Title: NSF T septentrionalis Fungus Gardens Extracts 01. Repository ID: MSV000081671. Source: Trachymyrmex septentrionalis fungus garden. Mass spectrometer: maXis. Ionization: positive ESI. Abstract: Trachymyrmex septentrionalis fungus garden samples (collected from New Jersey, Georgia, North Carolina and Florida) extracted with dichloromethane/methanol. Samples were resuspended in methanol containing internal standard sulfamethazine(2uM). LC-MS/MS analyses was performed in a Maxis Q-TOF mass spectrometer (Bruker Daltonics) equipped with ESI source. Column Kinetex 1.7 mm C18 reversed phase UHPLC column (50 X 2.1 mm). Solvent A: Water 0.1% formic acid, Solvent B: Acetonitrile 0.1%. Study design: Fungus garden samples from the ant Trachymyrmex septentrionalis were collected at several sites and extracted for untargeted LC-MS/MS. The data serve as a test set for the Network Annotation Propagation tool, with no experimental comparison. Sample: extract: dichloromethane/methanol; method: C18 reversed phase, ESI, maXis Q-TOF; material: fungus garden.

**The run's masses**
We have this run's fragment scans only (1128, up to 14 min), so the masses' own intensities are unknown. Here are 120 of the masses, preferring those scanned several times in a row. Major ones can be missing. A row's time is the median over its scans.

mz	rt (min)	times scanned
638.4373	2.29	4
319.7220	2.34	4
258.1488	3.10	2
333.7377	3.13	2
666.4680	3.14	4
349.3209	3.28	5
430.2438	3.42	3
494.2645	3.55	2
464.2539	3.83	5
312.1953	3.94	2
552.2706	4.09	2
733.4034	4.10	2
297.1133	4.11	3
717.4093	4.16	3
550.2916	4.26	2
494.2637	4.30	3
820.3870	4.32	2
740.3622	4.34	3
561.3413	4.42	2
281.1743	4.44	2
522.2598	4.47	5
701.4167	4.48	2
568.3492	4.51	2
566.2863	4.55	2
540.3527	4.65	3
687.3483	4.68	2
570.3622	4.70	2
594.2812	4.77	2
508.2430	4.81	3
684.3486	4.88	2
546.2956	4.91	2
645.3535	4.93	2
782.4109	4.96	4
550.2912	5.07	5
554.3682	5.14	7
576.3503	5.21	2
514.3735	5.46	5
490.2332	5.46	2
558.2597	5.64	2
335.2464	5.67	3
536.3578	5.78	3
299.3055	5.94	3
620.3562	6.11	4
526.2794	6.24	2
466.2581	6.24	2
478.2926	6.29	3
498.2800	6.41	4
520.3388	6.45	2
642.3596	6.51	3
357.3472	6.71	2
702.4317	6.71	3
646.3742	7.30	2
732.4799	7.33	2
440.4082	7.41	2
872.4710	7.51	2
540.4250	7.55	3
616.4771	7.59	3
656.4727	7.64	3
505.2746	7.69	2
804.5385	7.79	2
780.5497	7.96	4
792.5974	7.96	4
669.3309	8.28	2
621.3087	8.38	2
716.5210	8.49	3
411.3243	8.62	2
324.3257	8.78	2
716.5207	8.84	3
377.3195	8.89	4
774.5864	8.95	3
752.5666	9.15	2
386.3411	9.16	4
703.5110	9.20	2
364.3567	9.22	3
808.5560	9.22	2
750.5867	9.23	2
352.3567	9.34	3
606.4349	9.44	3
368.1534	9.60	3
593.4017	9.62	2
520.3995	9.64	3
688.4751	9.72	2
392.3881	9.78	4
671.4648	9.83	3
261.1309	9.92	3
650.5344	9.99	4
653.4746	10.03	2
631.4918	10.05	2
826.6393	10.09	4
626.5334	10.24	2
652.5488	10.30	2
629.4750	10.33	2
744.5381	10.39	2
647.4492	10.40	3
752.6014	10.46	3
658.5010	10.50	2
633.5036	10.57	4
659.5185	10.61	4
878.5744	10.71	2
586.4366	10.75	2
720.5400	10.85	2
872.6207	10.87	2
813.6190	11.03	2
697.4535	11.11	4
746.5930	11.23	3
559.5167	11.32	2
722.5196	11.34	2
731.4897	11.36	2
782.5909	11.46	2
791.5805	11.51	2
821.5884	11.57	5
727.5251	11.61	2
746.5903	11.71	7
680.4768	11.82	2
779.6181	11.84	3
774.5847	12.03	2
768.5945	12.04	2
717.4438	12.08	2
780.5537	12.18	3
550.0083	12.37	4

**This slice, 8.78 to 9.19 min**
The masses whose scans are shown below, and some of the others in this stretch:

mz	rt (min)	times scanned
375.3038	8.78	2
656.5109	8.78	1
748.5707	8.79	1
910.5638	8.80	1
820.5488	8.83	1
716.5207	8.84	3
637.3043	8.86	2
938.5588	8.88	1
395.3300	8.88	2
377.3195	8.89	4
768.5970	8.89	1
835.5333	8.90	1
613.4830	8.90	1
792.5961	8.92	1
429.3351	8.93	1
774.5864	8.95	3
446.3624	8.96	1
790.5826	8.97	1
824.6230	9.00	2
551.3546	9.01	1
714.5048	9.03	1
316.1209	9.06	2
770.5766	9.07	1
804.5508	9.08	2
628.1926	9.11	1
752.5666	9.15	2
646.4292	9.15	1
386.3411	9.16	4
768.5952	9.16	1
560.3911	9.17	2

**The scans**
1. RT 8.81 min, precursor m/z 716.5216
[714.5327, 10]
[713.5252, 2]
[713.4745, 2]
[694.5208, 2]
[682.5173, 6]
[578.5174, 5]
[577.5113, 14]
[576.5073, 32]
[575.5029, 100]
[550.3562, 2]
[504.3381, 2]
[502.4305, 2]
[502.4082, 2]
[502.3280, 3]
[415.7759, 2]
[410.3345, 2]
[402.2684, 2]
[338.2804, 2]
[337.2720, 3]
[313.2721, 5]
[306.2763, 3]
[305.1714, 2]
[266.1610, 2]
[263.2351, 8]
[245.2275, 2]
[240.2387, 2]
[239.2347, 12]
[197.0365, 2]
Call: [M+H]+ of PE 34:2, C39H74NO8P (rule-based lipid annotation).
Peak assignments: 313.2721 C19H37O3+; 575.5029 C37H67O4+ (loss of C2H8NO4P)

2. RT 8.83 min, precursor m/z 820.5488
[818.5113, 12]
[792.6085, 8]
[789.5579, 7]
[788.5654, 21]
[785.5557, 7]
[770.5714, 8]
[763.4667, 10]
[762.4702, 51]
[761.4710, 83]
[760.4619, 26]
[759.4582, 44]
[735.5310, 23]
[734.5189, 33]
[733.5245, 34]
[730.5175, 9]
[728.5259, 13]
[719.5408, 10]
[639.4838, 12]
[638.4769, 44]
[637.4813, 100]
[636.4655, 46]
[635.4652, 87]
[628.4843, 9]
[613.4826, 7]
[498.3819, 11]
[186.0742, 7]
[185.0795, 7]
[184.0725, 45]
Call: Ion C46H79NO9P+, likely [M]+ of C46H79NO9P; structure open. Confidence 0.74.
Peak assignments: 184.0725 C5H15NO4P+; 628.4843 C39H67NO3P+ (loss of C7H12O6); 636.4655 C41H65O3P+•; 730.5175 C43H73NO6P+ (loss of C3H6O3); 735.5310 C43H76O7P+ (loss of C3H3NO2); 761.4710 C43H70O9P+ (loss of C3H9N); 762.4702 C42H69NO9P+ (loss of C4H10)

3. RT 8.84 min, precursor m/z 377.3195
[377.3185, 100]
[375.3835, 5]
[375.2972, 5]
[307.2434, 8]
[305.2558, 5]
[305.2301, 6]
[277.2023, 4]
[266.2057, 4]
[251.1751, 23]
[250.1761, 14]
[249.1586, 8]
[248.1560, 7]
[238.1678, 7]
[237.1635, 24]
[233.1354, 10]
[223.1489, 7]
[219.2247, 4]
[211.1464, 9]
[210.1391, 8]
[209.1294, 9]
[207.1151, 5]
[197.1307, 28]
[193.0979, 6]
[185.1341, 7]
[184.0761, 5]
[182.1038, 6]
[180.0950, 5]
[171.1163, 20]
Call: Best ion formula, uncertain: C28H41+. A better scan would help confirm this.

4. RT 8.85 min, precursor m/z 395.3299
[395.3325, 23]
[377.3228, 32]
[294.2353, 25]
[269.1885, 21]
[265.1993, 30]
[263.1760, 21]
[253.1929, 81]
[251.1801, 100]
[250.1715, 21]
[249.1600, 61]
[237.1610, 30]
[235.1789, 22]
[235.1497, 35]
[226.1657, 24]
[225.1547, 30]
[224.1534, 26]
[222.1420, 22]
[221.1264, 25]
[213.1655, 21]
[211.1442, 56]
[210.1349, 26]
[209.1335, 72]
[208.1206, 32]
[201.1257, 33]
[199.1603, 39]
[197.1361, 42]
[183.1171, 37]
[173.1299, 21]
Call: Best ion formula, uncertain: C28H43O+. Much of the strong signal is not assigned to this ion.

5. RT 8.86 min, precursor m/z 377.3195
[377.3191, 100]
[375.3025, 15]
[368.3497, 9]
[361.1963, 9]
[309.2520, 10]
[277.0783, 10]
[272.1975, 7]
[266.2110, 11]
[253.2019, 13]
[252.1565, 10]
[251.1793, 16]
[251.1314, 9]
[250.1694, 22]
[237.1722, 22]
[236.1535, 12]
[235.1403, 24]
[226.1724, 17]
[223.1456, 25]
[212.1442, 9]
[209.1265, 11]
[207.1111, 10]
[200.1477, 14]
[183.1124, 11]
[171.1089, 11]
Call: Best ion formula, uncertain: C28H41+. A better scan would help confirm this. Much of the strong signal is not assigned to this ion.

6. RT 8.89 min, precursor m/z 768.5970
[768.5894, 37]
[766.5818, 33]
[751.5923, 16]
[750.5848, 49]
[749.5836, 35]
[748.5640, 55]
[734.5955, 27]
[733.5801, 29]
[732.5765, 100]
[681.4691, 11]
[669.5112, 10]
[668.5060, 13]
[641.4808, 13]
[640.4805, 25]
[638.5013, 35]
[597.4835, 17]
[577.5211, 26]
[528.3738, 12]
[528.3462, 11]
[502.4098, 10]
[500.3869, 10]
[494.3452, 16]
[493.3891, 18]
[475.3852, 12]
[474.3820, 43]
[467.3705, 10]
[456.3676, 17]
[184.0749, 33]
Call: Mass differences fit H2O to 750.5848, 2 H2O to 732.5765.

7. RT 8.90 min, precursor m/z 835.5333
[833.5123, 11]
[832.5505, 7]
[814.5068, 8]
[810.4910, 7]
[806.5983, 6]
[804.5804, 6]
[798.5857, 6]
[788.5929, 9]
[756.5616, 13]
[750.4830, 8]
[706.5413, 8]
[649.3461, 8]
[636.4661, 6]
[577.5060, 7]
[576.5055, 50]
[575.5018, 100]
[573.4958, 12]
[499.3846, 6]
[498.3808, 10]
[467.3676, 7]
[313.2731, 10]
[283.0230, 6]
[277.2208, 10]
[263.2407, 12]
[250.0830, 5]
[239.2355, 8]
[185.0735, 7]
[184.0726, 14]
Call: Ion C43H80O13P+, likely [M+H]+ of C43H79O13P; structure open. Confidence 0.81.
Peak assignments: 313.2731 C19H37O3+; 575.5018 C37H67O4+

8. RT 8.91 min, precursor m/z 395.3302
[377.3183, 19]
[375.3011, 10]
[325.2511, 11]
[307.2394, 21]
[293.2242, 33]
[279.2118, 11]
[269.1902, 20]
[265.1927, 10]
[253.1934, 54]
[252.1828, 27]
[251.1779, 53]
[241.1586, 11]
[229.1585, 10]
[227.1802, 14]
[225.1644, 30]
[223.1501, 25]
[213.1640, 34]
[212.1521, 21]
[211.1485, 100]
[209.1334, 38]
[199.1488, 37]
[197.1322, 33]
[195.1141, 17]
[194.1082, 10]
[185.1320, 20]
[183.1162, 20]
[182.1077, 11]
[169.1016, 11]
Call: Ion formula C28H43O+; adduct and structure open. Confidence 1.00.
Ranked candidates: 16% Cerevisterol, CC(C)C(C)C=CC(C)C1CCC2C3=CC(O)C4(O)CC(O)CCC4(C)C3CCC21C as [M+H-2H2O]+; 14% ergosta-5,7,22,24(28)-tetraen-3beta-ol, C=C(C=CC(C)C1CCC2C3=CC=C4CC(O)CCC4(C)C3CCC21C)C(C)C as [M+H]+; 6% 2beta,3beta,12alpha-trihydroxyergosta-7,22-diene, CC(C)C(C)C=CC(C)C1CCC2C3=CCC4CC(O)C(O)CC4(C)C3CC(O)C21C as [M+H-2H2O]+; 64% none of these
Peak assignments: 169.1016 C13H13+; 183.1162 C14H15+; 185.1320 C14H17+; 194.1082 C15H14+•; 197.1322 C15H17+ (loss of C13H26O); 199.1488 C15H19+ (loss of C13H24O); 211.1485 C16H19+ (loss of C12H24O); 213.1640 C16H21+ (loss of C12H22O); 225.1644 C17H21+ (loss of C11H22O); 227.1802 C17H23+ (loss of C11H20O); 229.1585 C16H21O+ (loss of C12H22); 241.1586 C17H21O+ (loss of C11H22); 269.1902 C19H25O+ (loss of C9H18); 279.2118 C21H27+ (loss of C7H16O); 325.2511 C23H33O+ (loss of C5H10); 377.3183 C28H41+ (loss of H2O)

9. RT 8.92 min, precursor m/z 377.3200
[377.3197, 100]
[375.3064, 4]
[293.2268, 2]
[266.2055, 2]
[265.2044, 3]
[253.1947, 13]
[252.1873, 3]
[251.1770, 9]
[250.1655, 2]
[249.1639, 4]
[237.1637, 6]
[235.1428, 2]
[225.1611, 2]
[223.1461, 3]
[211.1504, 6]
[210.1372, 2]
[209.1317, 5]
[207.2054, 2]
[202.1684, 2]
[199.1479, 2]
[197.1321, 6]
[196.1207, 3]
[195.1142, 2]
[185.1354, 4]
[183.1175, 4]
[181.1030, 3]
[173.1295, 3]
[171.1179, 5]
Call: Best ion formula, uncertain: C28H41+. A better scan would help confirm this.

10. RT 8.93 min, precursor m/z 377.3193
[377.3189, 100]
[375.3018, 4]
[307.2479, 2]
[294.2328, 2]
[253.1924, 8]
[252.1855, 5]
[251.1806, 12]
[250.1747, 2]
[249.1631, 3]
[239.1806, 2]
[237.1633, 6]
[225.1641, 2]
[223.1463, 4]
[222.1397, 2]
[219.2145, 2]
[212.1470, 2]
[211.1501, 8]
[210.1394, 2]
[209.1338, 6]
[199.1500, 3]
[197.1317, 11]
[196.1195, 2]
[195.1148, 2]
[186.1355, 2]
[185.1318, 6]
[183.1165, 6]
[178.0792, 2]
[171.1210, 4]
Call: Best ion formula, uncertain: C28H41+. A better scan would help confirm this.

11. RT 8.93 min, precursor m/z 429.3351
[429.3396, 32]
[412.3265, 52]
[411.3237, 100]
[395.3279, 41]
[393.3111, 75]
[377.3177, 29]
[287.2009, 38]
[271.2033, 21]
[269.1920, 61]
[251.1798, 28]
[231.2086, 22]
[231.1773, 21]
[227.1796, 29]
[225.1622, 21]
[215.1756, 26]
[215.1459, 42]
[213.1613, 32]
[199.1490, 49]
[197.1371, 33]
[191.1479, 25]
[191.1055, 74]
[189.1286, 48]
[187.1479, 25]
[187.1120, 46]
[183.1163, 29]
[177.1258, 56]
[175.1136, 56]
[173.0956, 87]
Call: Ion formula C28H45O3+; adduct and structure open.

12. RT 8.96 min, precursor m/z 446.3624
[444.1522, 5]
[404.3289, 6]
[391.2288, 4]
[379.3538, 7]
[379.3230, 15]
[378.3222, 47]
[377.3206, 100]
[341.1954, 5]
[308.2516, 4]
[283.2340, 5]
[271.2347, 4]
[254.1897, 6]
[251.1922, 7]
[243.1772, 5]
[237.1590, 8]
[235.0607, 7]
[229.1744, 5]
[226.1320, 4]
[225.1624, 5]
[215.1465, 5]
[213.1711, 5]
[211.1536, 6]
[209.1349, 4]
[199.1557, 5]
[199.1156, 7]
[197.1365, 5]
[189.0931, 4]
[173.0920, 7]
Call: Best ion formula, uncertain: C28H48NO3+.

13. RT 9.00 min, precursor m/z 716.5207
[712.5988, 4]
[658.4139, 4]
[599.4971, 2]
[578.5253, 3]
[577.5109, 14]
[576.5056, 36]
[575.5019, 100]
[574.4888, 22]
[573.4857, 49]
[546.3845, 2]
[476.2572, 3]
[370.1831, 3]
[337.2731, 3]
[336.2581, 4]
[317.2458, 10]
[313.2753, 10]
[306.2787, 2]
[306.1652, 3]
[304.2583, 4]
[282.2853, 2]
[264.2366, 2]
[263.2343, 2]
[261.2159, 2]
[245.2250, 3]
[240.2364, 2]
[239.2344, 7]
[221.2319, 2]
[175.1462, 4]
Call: Level 3: PE 34:2 | C39H74NO8P | [M+H]+.
Peak assignments: 313.2753 C22H35N+•; 317.2458 C21H33O2+; 573.4857 C37H65O4+; 575.5019 C37H67O4+ (loss of C2H8NO4P)

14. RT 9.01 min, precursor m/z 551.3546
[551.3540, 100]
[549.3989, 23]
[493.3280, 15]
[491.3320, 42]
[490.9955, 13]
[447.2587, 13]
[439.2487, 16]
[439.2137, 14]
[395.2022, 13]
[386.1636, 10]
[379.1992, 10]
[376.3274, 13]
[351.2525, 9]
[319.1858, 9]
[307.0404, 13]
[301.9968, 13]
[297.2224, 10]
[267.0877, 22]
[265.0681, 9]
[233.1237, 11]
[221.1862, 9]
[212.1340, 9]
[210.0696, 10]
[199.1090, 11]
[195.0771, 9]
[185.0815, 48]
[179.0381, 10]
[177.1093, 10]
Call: Best ion formula, uncertain: C29H52NaO8+. A better scan would help confirm this.

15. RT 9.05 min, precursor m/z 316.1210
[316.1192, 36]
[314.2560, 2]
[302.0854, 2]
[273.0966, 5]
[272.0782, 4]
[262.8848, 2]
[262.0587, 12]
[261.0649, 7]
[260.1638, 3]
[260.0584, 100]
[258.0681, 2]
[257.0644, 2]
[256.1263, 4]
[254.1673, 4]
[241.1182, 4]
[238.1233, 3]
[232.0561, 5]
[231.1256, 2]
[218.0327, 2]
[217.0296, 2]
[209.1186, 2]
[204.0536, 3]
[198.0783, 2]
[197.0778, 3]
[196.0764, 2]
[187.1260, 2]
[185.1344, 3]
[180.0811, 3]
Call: [M+H]+ of C17H18ClN3O; best candidate, uncertain: Bumetrizole, Cc1cc(-n2nc3ccc(Cl)cc3n2)c(O)c(C(C)(C)C)c1. A better scan would help confirm this. Confidence 0.58.
Ranked candidates for C17H18ClN3O [M+H]+: 58% Bumetrizole, Cc1cc(-n2nc3ccc(Cl)cc3n2)c(O)c(C(C)(C)C)c1; 42% none of these
Peak assignments: 260.0584 C13H11ClN3O+ (loss of C4H8); 316.1192 precursor

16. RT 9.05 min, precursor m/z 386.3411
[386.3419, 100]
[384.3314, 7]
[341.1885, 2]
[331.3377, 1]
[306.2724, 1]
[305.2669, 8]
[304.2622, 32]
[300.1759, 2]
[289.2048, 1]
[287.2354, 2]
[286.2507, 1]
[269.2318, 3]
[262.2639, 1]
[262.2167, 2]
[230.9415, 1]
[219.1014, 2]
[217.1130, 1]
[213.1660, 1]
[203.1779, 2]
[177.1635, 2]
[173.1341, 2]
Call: Best ion formula, uncertain: C26H44NO+. A better scan would help confirm this. Confidence 0.84.
Ranked candidates for C26H43NO [M+H]+: 12% C=C1CCC2C(CC)(CCC3C(C)(C(=O)NC4CCCCC4)CCCC23C)C1; 9% C=CC1(C)CCC2C(CCC3C(C)(C(=O)NC4CCCCC4)CCCC23C)C1; 79% none of these
Peak assignments: 177.1635 C13H21+; 262.2167 C17H28NO+ (loss of C9H16); 287.2354 C20H31O+ (loss of C6H13N); 304.2622 C20H34NO+ (loss of C6H10); 386.3419 precursor

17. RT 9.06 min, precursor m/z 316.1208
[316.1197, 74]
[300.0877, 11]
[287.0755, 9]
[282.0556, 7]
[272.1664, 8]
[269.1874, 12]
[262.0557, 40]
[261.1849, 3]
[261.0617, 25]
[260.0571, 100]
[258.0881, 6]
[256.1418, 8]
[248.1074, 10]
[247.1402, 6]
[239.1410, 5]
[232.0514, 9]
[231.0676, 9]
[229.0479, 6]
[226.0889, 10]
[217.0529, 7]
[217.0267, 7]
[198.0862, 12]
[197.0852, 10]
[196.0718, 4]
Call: [M+H]+ of C17H18ClN3O; best candidate, uncertain: Bumetrizole, Cc1cc(-n2nc3ccc(Cl)cc3n2)c(O)c(C(C)(C)C)c1. A better scan would help confirm this. Confidence 0.58.
Ranked candidates for C17H18ClN3O [M+H]+: 58% Bumetrizole, Cc1cc(-n2nc3ccc(Cl)cc3n2)c(O)c(C(C)(C)C)c1; 42% none of these
Peak assignments: 217.0529 C12H10ClN2+ (loss of C5H9NO); 231.0676 C13H12ClN2+ (loss of C4H7NO); 232.0514 C13H11ClNO+ (loss of C4H8N2); 248.1074 C14H17ClN2+•; 260.0571 C13H11ClN3O+ (loss of C4H8); 316.1197 precursor

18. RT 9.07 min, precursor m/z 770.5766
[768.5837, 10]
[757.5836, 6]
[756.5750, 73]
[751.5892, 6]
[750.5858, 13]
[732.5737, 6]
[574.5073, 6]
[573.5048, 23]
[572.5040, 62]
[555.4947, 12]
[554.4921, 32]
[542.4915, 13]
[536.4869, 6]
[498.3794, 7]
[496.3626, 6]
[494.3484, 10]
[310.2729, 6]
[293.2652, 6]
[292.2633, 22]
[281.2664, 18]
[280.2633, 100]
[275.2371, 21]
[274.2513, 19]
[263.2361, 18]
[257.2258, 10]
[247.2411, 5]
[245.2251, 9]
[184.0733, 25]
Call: Best ion formula, uncertain: C43H80NO10+. This ion alone may not settle the call. Confidence 0.62.
Peak assignments: 245.2251 C18H29+; 247.2411 C18H31+; 257.2258 C19H29+; 263.2361 C18H31O+; 275.2371 C19H31O+; 280.2633 C18H34NO+; 292.2633 C19H34NO+; 310.2729 C19H36NO2+; 494.3484 C28H48NO6+; 496.3626 C28H50NO6+; 498.3794 C28H52NO6+; 542.4915 C36H64NO2+; 572.5040 C37H66NO3+ (loss of C6H14O7)

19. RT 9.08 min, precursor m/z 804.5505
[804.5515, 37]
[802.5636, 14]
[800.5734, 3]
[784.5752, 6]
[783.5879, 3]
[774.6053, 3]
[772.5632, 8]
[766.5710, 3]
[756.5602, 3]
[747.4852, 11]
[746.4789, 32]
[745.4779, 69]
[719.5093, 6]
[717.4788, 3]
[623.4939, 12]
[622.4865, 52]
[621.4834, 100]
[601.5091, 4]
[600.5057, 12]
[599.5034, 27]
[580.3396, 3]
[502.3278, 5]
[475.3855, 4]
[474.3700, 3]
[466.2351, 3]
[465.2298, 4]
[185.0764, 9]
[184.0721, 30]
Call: Tentatively the lipid PC 36:4 (C44H80NO8P, [M+Na]+). Confidence 0.54.
Peak assignments: 745.4779 C41H71NaO8P+ (loss of C3H9N); 804.5515 precursor

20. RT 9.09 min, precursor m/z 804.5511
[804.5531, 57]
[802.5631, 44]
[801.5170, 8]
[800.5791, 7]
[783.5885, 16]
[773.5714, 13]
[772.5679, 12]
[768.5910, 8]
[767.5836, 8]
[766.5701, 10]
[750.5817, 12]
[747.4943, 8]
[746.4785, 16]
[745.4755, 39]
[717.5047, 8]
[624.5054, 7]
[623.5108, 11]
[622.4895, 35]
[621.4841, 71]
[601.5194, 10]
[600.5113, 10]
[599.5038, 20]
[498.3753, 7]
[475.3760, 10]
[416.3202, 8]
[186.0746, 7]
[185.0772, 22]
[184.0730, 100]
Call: Best ion formula, uncertain: C44H80NNaO8P+. Confidence 0.67. Class: Glycerophospholipids.
Peak assignments: 599.5038 C39H67O4+; 601.5194 C39H69O4+; 745.4755 C41H71NaO8P+ (loss of C3H9N); 747.4943 C41H73NaO8P+ (loss of C3H7N); 804.5531 precursor

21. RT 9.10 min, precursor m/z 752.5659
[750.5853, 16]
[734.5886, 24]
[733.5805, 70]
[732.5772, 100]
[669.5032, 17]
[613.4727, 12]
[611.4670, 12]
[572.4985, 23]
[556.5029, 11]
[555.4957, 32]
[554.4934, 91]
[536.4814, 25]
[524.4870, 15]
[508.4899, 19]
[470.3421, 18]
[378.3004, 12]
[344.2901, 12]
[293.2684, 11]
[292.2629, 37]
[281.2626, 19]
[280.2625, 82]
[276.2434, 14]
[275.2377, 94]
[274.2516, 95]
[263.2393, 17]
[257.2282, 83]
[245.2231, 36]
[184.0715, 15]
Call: Ion formula C43H78NO9+; adduct and structure open.

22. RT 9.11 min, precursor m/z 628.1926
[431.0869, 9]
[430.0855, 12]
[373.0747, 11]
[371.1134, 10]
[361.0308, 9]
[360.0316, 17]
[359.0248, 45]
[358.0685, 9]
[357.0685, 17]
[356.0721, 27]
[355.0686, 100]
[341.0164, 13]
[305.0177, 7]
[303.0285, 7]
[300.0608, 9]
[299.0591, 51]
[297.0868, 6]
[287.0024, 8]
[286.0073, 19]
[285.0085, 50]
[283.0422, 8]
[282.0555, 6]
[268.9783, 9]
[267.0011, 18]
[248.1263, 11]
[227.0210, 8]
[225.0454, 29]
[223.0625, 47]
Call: Likely siloxane background ion. Confidence 0.95.

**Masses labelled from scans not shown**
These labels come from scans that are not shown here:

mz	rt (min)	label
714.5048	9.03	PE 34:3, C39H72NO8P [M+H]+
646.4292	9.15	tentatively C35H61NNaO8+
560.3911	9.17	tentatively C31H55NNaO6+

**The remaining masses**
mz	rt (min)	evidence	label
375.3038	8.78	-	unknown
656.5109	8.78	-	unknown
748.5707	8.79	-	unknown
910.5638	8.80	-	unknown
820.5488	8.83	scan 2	probably C46H79NO9P [M]+
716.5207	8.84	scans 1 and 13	PE 34:2, C39H74NO8P [M+H]+
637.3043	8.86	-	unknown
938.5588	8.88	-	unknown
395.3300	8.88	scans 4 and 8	tentatively C28H43O+ (the spectrum may be mixed)
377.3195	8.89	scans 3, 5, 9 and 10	tentatively C28H41+
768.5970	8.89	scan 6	unknown
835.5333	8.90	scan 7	probably C43H79O13P [M+H]+
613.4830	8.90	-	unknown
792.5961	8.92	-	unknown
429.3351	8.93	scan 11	probably C28H45O3+
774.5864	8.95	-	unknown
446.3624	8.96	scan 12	tentatively C28H48NO3+
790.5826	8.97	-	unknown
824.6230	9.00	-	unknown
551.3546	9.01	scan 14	tentatively C29H52NaO8+
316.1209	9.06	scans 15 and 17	tentatively Bumetrizole, C17H18ClN3O [M+H]+, usually a lab contaminant
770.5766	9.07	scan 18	tentatively C43H80NO10+
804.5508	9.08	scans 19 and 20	tentatively PC 36:4, C44H80NO8P [M+Na]+
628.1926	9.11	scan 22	probably a siloxane background ion
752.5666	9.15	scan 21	probably C43H78NO9+
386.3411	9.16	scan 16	tentatively C26H44NO+
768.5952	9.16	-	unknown